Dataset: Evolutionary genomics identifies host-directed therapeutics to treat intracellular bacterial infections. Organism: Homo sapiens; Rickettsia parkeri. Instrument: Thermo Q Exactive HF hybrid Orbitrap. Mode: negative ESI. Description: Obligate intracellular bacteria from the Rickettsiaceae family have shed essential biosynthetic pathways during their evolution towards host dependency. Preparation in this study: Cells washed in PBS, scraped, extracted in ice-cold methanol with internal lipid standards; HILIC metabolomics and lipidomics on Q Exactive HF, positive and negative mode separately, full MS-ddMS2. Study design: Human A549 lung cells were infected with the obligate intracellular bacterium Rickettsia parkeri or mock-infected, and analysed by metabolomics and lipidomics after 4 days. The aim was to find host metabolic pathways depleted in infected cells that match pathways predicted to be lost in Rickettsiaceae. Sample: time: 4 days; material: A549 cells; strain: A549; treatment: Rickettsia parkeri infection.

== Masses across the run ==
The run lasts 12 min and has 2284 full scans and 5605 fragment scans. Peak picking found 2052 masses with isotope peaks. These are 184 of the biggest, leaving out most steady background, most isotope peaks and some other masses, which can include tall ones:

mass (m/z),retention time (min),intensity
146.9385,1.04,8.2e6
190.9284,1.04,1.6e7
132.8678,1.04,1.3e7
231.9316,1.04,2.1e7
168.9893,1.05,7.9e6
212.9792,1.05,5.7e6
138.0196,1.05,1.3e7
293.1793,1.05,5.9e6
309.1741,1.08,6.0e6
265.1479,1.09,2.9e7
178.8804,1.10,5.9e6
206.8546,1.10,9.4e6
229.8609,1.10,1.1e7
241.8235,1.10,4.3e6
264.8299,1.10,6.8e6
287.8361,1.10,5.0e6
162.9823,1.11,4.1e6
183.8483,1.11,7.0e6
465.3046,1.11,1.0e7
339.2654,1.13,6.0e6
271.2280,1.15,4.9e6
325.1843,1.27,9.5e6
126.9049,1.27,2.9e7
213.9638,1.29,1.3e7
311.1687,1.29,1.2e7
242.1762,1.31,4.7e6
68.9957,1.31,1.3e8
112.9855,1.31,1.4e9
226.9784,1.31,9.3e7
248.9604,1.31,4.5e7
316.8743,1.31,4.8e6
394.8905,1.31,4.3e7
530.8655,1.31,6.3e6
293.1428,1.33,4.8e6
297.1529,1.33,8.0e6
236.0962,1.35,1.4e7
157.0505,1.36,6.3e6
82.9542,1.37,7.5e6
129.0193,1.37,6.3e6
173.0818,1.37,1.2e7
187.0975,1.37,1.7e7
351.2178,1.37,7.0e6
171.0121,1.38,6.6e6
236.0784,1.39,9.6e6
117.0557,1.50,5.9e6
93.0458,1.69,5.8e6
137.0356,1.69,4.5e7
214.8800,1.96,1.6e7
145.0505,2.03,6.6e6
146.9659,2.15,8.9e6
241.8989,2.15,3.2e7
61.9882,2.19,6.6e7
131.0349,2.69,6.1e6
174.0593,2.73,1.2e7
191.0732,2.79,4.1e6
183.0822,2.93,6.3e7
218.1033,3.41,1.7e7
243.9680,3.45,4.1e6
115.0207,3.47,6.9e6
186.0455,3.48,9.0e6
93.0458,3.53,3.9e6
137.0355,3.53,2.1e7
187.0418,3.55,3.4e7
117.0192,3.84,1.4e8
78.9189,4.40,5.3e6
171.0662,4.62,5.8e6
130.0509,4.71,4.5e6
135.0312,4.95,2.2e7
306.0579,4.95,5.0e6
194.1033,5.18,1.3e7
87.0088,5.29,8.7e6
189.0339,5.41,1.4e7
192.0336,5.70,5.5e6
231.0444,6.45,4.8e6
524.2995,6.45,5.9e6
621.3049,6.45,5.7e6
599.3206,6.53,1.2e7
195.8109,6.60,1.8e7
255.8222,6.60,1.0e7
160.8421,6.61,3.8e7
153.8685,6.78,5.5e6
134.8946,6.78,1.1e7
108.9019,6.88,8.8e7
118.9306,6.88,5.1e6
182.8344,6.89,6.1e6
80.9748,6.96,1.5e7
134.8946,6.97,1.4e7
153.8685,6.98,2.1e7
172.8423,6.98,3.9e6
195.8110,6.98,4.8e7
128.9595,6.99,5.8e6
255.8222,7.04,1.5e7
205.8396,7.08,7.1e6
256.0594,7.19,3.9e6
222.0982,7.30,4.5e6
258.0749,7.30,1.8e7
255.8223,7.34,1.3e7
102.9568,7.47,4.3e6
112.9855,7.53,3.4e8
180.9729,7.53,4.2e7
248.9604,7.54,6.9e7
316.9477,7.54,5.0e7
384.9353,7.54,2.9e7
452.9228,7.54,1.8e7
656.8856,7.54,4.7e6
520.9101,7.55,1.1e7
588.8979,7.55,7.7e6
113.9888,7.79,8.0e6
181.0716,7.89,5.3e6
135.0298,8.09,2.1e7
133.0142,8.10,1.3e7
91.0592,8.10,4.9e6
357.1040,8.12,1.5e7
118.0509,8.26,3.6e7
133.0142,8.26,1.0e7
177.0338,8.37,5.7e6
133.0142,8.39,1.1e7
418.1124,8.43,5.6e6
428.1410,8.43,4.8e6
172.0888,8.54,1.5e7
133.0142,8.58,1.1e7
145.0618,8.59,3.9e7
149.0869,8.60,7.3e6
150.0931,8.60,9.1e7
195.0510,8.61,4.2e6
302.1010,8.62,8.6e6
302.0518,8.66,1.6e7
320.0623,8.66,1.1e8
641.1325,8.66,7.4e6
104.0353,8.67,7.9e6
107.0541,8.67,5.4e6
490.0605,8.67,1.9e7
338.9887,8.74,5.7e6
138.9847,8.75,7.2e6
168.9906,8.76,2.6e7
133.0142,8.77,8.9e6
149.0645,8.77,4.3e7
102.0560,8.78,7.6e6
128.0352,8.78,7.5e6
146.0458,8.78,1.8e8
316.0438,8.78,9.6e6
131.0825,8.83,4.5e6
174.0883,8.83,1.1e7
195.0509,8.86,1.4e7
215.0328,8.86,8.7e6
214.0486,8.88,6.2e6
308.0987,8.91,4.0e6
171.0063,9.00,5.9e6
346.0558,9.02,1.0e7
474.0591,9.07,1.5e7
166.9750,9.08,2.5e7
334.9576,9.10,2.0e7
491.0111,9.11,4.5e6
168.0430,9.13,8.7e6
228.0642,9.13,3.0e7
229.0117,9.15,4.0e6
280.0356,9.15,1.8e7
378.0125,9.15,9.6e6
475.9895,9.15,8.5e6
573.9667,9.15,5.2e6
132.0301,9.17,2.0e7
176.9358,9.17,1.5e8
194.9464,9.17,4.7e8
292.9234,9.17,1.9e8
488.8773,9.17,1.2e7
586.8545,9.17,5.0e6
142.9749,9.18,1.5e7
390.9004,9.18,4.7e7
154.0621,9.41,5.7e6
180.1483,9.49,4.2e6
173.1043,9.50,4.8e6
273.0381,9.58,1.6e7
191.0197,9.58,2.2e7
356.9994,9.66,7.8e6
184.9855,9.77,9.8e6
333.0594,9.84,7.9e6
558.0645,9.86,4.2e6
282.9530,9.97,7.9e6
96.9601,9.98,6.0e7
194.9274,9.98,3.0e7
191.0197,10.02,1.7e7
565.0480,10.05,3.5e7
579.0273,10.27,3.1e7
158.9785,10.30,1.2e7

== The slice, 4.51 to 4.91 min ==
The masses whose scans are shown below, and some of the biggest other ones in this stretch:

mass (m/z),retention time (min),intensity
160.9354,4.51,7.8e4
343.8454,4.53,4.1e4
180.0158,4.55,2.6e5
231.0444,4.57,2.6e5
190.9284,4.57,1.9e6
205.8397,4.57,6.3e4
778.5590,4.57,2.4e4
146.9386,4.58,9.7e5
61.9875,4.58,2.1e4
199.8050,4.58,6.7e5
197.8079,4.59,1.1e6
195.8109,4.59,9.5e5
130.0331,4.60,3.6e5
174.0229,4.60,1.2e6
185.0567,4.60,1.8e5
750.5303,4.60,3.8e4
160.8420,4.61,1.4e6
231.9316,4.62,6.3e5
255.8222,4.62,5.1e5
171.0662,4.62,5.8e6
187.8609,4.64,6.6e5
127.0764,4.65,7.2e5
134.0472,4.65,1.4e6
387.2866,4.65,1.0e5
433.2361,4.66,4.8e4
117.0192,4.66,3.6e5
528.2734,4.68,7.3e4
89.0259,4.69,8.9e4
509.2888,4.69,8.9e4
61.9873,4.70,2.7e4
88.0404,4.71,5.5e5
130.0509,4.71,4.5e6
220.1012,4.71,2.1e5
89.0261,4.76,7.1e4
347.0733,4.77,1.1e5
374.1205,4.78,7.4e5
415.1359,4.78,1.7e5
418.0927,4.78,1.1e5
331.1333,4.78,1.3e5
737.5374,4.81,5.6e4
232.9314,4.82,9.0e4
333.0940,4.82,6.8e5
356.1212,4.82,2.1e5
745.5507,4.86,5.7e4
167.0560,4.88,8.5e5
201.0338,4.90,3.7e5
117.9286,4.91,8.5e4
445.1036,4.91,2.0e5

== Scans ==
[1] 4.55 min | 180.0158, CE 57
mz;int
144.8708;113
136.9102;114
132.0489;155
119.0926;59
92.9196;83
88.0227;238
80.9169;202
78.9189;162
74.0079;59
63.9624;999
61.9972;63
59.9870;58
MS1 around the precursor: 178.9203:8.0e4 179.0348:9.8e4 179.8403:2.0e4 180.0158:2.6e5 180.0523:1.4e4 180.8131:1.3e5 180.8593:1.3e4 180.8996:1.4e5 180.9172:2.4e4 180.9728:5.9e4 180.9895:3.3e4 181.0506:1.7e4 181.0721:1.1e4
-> Ranked ion formulas (unconfirmed): C5H10NO2S2- 0.30.

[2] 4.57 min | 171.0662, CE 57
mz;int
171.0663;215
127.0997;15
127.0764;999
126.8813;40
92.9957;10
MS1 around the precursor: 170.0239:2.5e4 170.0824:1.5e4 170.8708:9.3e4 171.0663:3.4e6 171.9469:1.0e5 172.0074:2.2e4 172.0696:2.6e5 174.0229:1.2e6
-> C8H11O4-; most likely C8H12O4 as [M-H]-. No structure assigned. Confidence 0.99.
Assigned peaks: 127.0764 C7H11O2- loss of CO2; 171.0663 C8H11O4- (precursor)

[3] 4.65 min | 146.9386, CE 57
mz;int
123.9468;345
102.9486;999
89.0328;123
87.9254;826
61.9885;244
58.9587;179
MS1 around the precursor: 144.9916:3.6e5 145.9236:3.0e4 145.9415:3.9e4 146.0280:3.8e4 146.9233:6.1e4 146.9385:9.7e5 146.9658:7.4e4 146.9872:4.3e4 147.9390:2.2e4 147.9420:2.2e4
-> Likely inorganic or metal-containing ion. Confidence 0.80.

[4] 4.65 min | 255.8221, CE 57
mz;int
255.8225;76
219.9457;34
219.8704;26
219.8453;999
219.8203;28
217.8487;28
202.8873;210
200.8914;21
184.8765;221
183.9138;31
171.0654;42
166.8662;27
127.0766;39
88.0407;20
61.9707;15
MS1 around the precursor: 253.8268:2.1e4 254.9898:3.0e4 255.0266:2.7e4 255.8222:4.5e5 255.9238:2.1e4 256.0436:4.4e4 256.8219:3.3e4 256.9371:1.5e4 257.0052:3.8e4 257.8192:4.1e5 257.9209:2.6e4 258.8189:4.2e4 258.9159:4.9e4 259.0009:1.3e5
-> Likely inorganic or metal-containing ion. Confidence 0.80.

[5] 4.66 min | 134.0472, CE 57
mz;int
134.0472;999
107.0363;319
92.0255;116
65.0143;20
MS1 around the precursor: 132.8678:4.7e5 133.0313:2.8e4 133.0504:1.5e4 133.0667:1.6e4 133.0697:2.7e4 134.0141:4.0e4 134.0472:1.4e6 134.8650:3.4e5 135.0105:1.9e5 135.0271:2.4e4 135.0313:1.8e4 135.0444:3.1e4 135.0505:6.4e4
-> The ion is C5H4N5-. Confidence 1.00.
Assigned peaks: 65.0143 C3HN2- loss of C2H3N3; 92.0255 C4H2N3- loss of CH2N2; 107.0363 C4H3N4- loss of HCN; 134.0472 C5H4N5- (precursor)

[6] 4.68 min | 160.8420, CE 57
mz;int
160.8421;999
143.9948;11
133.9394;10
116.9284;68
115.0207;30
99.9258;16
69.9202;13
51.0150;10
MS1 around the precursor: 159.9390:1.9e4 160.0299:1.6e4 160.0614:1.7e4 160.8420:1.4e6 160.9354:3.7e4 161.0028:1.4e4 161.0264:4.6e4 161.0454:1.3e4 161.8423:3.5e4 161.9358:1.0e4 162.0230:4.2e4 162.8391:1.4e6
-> Likely inorganic or metal-containing ion. Confidence 0.80.

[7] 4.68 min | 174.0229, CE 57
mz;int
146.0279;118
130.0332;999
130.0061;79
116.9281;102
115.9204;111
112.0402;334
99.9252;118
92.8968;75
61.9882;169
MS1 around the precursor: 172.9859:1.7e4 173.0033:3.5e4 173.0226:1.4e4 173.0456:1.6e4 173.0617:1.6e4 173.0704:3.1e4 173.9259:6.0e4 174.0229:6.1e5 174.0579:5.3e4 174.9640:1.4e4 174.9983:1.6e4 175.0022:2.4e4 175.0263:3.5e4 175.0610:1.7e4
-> The ion is C6H8NO3S-. Confidence 0.98. Likely class: Carboxylic acids and derivatives.
Assigned peaks: 112.0402 C5H6NO2- loss of CH2OS; 130.0332 C5H8NOS- loss of CO2; 146.0279 C5H8NO2S- loss of CO

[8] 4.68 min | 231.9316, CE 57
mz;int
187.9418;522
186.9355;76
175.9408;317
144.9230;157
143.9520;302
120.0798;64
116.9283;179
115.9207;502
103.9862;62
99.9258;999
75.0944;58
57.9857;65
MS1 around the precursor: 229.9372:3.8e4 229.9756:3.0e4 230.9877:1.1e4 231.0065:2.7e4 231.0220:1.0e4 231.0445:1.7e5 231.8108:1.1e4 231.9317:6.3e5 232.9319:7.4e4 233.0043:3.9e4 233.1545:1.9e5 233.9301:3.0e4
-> Likely inorganic or metal-containing ion. Confidence 0.80.

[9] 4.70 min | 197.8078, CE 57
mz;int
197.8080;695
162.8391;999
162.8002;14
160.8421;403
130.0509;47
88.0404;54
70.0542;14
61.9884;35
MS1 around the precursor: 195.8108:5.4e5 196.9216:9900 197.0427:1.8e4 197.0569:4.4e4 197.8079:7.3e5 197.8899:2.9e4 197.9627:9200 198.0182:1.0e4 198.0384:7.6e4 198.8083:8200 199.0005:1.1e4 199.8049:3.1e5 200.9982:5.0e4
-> Likely inorganic or metal-containing ion. This scan alone may not settle the call. Confidence 0.78.

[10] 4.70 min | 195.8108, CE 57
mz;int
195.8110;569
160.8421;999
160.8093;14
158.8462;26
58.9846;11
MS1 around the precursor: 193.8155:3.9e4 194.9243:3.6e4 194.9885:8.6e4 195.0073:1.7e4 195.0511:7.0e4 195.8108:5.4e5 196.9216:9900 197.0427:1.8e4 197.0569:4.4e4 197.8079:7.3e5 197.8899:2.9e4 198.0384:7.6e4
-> Likely inorganic or metal-containing ion. Confidence 0.80.

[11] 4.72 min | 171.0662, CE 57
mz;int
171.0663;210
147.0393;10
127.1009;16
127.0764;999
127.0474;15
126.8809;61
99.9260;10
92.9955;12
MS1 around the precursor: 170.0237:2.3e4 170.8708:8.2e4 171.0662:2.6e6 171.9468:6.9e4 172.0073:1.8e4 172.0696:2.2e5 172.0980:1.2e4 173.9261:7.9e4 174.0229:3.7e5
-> C8H11O4-; most likely C8H12O4 as [M-H]-. No structure assigned. Confidence 0.99.
Assigned peaks: 127.0764 C7H11O2- loss of CO2; 171.0663 C8H11O4- (precursor)
Possible structures for C8H12O4 [M-H]- (probability): 1,4-Cyclohexanedicarboxylic acid, O=C(O)C1CCC(C(=O)O)CC1 0.31; 1,3-Cyclohexanedicarboxylic acid, O=C(O)C1CCCC(C(=O)O)C1 0.06; cyclohexane-1,1-dicarboxylic acid, O=C(O)C1(C(=O)O)CCCCC1 0.05; 1,2-Cyclohexanedicarboxylic acid, O=C(O)C1CCCCC1C(=O)O 0.04; none of these 0.54

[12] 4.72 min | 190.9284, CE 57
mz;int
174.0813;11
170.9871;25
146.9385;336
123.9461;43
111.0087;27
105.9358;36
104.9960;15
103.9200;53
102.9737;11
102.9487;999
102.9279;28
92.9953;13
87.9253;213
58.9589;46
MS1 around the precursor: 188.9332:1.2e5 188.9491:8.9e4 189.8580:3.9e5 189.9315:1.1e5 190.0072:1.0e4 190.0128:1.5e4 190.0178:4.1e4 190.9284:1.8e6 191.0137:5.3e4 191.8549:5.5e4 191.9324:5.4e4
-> Likely inorganic or metal-containing ion. Confidence 0.80.

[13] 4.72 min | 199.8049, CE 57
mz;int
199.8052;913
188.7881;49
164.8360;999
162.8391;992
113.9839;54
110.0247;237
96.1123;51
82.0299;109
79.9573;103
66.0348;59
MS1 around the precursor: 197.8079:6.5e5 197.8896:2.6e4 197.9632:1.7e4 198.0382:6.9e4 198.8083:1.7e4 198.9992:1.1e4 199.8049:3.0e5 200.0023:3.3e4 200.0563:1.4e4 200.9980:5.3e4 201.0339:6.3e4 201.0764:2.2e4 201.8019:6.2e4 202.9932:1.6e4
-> Likely inorganic or metal-containing ion. This scan alone may not settle the call. Confidence 0.78.

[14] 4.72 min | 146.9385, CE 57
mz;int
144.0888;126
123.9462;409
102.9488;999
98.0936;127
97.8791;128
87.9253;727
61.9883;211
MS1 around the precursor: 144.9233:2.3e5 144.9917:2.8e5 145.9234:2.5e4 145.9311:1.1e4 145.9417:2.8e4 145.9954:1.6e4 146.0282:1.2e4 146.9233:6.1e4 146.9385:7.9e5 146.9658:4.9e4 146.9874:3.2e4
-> Reads as iron adduct ion (FeC2H3O4-). Confidence 0.96.

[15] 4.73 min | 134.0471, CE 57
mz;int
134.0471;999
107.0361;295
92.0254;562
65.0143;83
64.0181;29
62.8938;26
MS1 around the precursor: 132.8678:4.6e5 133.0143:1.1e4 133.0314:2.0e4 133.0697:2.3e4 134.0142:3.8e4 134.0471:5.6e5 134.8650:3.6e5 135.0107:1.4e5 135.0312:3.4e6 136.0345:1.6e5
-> The ion is C5H4N5-. This scan alone may not settle the call. Confidence 0.98.
Assigned peaks: 65.0143 C3HN2- loss of C2H3N3; 92.0254 C4H2N3- loss of CH2N2; 107.0361 C4H3N4- loss of HCN; 134.0471 C5H4N5- (precursor)

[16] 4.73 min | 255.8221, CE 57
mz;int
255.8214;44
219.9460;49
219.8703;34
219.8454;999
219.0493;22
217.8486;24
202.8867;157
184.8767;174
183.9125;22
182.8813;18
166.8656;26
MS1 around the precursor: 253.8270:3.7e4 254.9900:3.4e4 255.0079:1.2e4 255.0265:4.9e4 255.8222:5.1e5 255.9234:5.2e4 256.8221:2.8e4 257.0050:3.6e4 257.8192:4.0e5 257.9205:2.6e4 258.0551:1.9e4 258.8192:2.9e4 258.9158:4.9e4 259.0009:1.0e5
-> Likely inorganic or metal-containing ion. Confidence 0.80.

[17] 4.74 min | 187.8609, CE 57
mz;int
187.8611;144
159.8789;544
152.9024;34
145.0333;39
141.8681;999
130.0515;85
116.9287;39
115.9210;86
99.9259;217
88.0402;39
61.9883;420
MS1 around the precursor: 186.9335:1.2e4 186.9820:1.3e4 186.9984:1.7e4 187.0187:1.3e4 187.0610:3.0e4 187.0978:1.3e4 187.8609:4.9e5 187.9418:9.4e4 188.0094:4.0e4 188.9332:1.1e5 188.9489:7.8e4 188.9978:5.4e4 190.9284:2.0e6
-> Likely inorganic or metal-containing ion. Confidence 0.80.

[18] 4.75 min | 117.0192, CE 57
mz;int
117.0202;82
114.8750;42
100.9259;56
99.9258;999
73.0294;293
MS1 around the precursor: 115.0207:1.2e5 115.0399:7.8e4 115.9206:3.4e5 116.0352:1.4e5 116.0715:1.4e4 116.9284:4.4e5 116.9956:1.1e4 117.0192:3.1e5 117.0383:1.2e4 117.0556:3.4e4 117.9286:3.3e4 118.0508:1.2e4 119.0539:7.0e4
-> C4H5O4-; most likely C4H6O4 as [M-H]-. No structure assigned. The spectrum may be mixed.

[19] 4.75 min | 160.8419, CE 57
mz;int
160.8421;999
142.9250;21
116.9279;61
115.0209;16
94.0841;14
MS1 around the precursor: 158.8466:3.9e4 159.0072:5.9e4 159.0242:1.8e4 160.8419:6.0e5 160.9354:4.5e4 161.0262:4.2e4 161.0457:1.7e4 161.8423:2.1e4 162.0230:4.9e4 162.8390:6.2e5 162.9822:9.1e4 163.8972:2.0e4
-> Likely inorganic or metal-containing ion. This scan alone may not settle the call. Confidence 0.78.

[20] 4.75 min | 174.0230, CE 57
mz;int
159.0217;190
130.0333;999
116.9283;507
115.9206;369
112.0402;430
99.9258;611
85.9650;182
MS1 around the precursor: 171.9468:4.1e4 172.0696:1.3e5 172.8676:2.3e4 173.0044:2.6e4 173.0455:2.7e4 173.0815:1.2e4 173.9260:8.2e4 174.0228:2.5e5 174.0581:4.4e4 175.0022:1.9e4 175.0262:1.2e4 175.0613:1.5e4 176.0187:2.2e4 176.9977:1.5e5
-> Best ion formula, uncertain: C6H8NO3S-. Some main peaks are unassigned, so the spectrum may be mixed.

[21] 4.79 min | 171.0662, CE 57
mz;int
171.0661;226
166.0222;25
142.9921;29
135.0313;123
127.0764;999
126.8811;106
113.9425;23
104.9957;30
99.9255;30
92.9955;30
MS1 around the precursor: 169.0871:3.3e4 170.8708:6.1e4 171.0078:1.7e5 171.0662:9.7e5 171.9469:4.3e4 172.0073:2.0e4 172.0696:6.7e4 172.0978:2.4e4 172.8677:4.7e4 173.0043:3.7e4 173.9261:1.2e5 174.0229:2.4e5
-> C8H11O4-; most likely C8H12O4 as [M-H]-. No structure assigned. Confidence 0.99.
Assigned peaks: 127.0764 C7H11O2- loss of CO2; 171.0661 C8H11O4- (precursor)
Possible structures for C8H12O4 [M-H]- (probability): 1,4-Cyclohexanedicarboxylic acid, O=C(O)C1CCC(C(=O)O)CC1 0.30; 1,3-Cyclohexanedicarboxylic acid, O=C(O)C1CCCC(C(=O)O)C1 0.06; cyclohexane-1,1-dicarboxylic acid, O=C(O)C1(C(=O)O)CCCCC1 0.05; 1,2-Cyclohexanedicarboxylic acid, O=C(O)C1CCCCC1C(=O)O 0.04; none of these 0.55

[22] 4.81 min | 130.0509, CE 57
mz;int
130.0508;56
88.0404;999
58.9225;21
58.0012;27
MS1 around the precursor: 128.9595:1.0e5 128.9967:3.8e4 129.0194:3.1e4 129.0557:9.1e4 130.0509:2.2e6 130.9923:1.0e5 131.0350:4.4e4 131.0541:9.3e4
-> The ion is C5H8NO3-. Confidence 1.00.
Assigned peaks: 88.0404 C3H6NO2- loss of C2H2O; 130.0508 C5H8NO3- (precursor)

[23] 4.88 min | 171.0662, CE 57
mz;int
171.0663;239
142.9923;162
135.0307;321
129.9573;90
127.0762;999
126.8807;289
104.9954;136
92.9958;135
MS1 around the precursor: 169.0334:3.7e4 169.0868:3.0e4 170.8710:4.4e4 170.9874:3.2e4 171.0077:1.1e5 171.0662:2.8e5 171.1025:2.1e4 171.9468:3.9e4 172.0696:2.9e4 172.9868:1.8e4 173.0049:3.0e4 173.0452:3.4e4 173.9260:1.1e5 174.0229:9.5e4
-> The ion is C8H11O4-. This scan alone may not settle the call.

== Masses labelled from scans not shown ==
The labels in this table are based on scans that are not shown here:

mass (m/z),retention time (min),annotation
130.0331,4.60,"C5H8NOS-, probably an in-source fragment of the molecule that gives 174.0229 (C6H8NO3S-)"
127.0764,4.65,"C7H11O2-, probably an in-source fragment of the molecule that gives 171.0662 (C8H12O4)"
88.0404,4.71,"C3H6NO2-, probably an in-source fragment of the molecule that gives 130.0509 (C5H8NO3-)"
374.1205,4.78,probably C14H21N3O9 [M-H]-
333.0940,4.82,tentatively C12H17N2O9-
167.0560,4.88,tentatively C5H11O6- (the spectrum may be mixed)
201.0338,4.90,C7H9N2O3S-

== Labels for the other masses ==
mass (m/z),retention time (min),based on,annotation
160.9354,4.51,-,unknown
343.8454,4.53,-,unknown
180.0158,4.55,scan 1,unknown
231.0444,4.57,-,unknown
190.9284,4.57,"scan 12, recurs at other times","probably an inorganic or metal-containing ion (perhaps background, or a peak's tail)"
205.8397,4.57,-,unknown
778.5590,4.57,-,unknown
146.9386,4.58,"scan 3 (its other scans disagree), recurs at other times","probably an inorganic or metal-containing ion (perhaps background, or a peak's tail)"
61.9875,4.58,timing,probably an in-source fragment of the molecule that gives 174.0229 (C6H8NO3S-)
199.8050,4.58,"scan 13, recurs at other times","probably an inorganic or metal-containing ion (perhaps background, or a peak's tail)"
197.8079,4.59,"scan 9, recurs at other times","probably an inorganic or metal-containing ion (perhaps background, or a peak's tail)"
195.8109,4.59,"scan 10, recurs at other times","probably an inorganic or metal-containing ion (perhaps background, or a peak's tail)"
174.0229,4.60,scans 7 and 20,C6H8NO3S-
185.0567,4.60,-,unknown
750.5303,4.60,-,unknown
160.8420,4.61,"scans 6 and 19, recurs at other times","probably an inorganic or metal-containing ion (perhaps background, or a peak's tail)"
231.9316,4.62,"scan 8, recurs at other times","probably an inorganic or metal-containing ion (perhaps background, or a peak's tail)"
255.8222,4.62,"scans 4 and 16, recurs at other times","probably an inorganic or metal-containing ion (perhaps background, or a peak's tail)"
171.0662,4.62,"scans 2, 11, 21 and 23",probably C8H12O4 [M-H]-
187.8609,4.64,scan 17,probably an inorganic or metal-containing ion
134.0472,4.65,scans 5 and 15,C5H4N5-
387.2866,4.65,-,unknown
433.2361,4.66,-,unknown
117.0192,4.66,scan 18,probably C4H6O4 [M-H]- (the spectrum may be mixed)
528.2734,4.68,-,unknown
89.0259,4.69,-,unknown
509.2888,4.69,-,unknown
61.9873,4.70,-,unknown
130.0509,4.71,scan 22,C5H8NO3-
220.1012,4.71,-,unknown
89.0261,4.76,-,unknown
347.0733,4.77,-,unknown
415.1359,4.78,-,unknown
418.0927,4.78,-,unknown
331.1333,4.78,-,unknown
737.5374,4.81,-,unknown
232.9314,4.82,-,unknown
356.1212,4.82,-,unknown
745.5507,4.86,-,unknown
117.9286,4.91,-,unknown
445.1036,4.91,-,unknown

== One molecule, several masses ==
- At 4.62 min, 2 masses probably come from one molecule, C8H12O4: 171.0662 [M-H]- and 127.0764 fragment.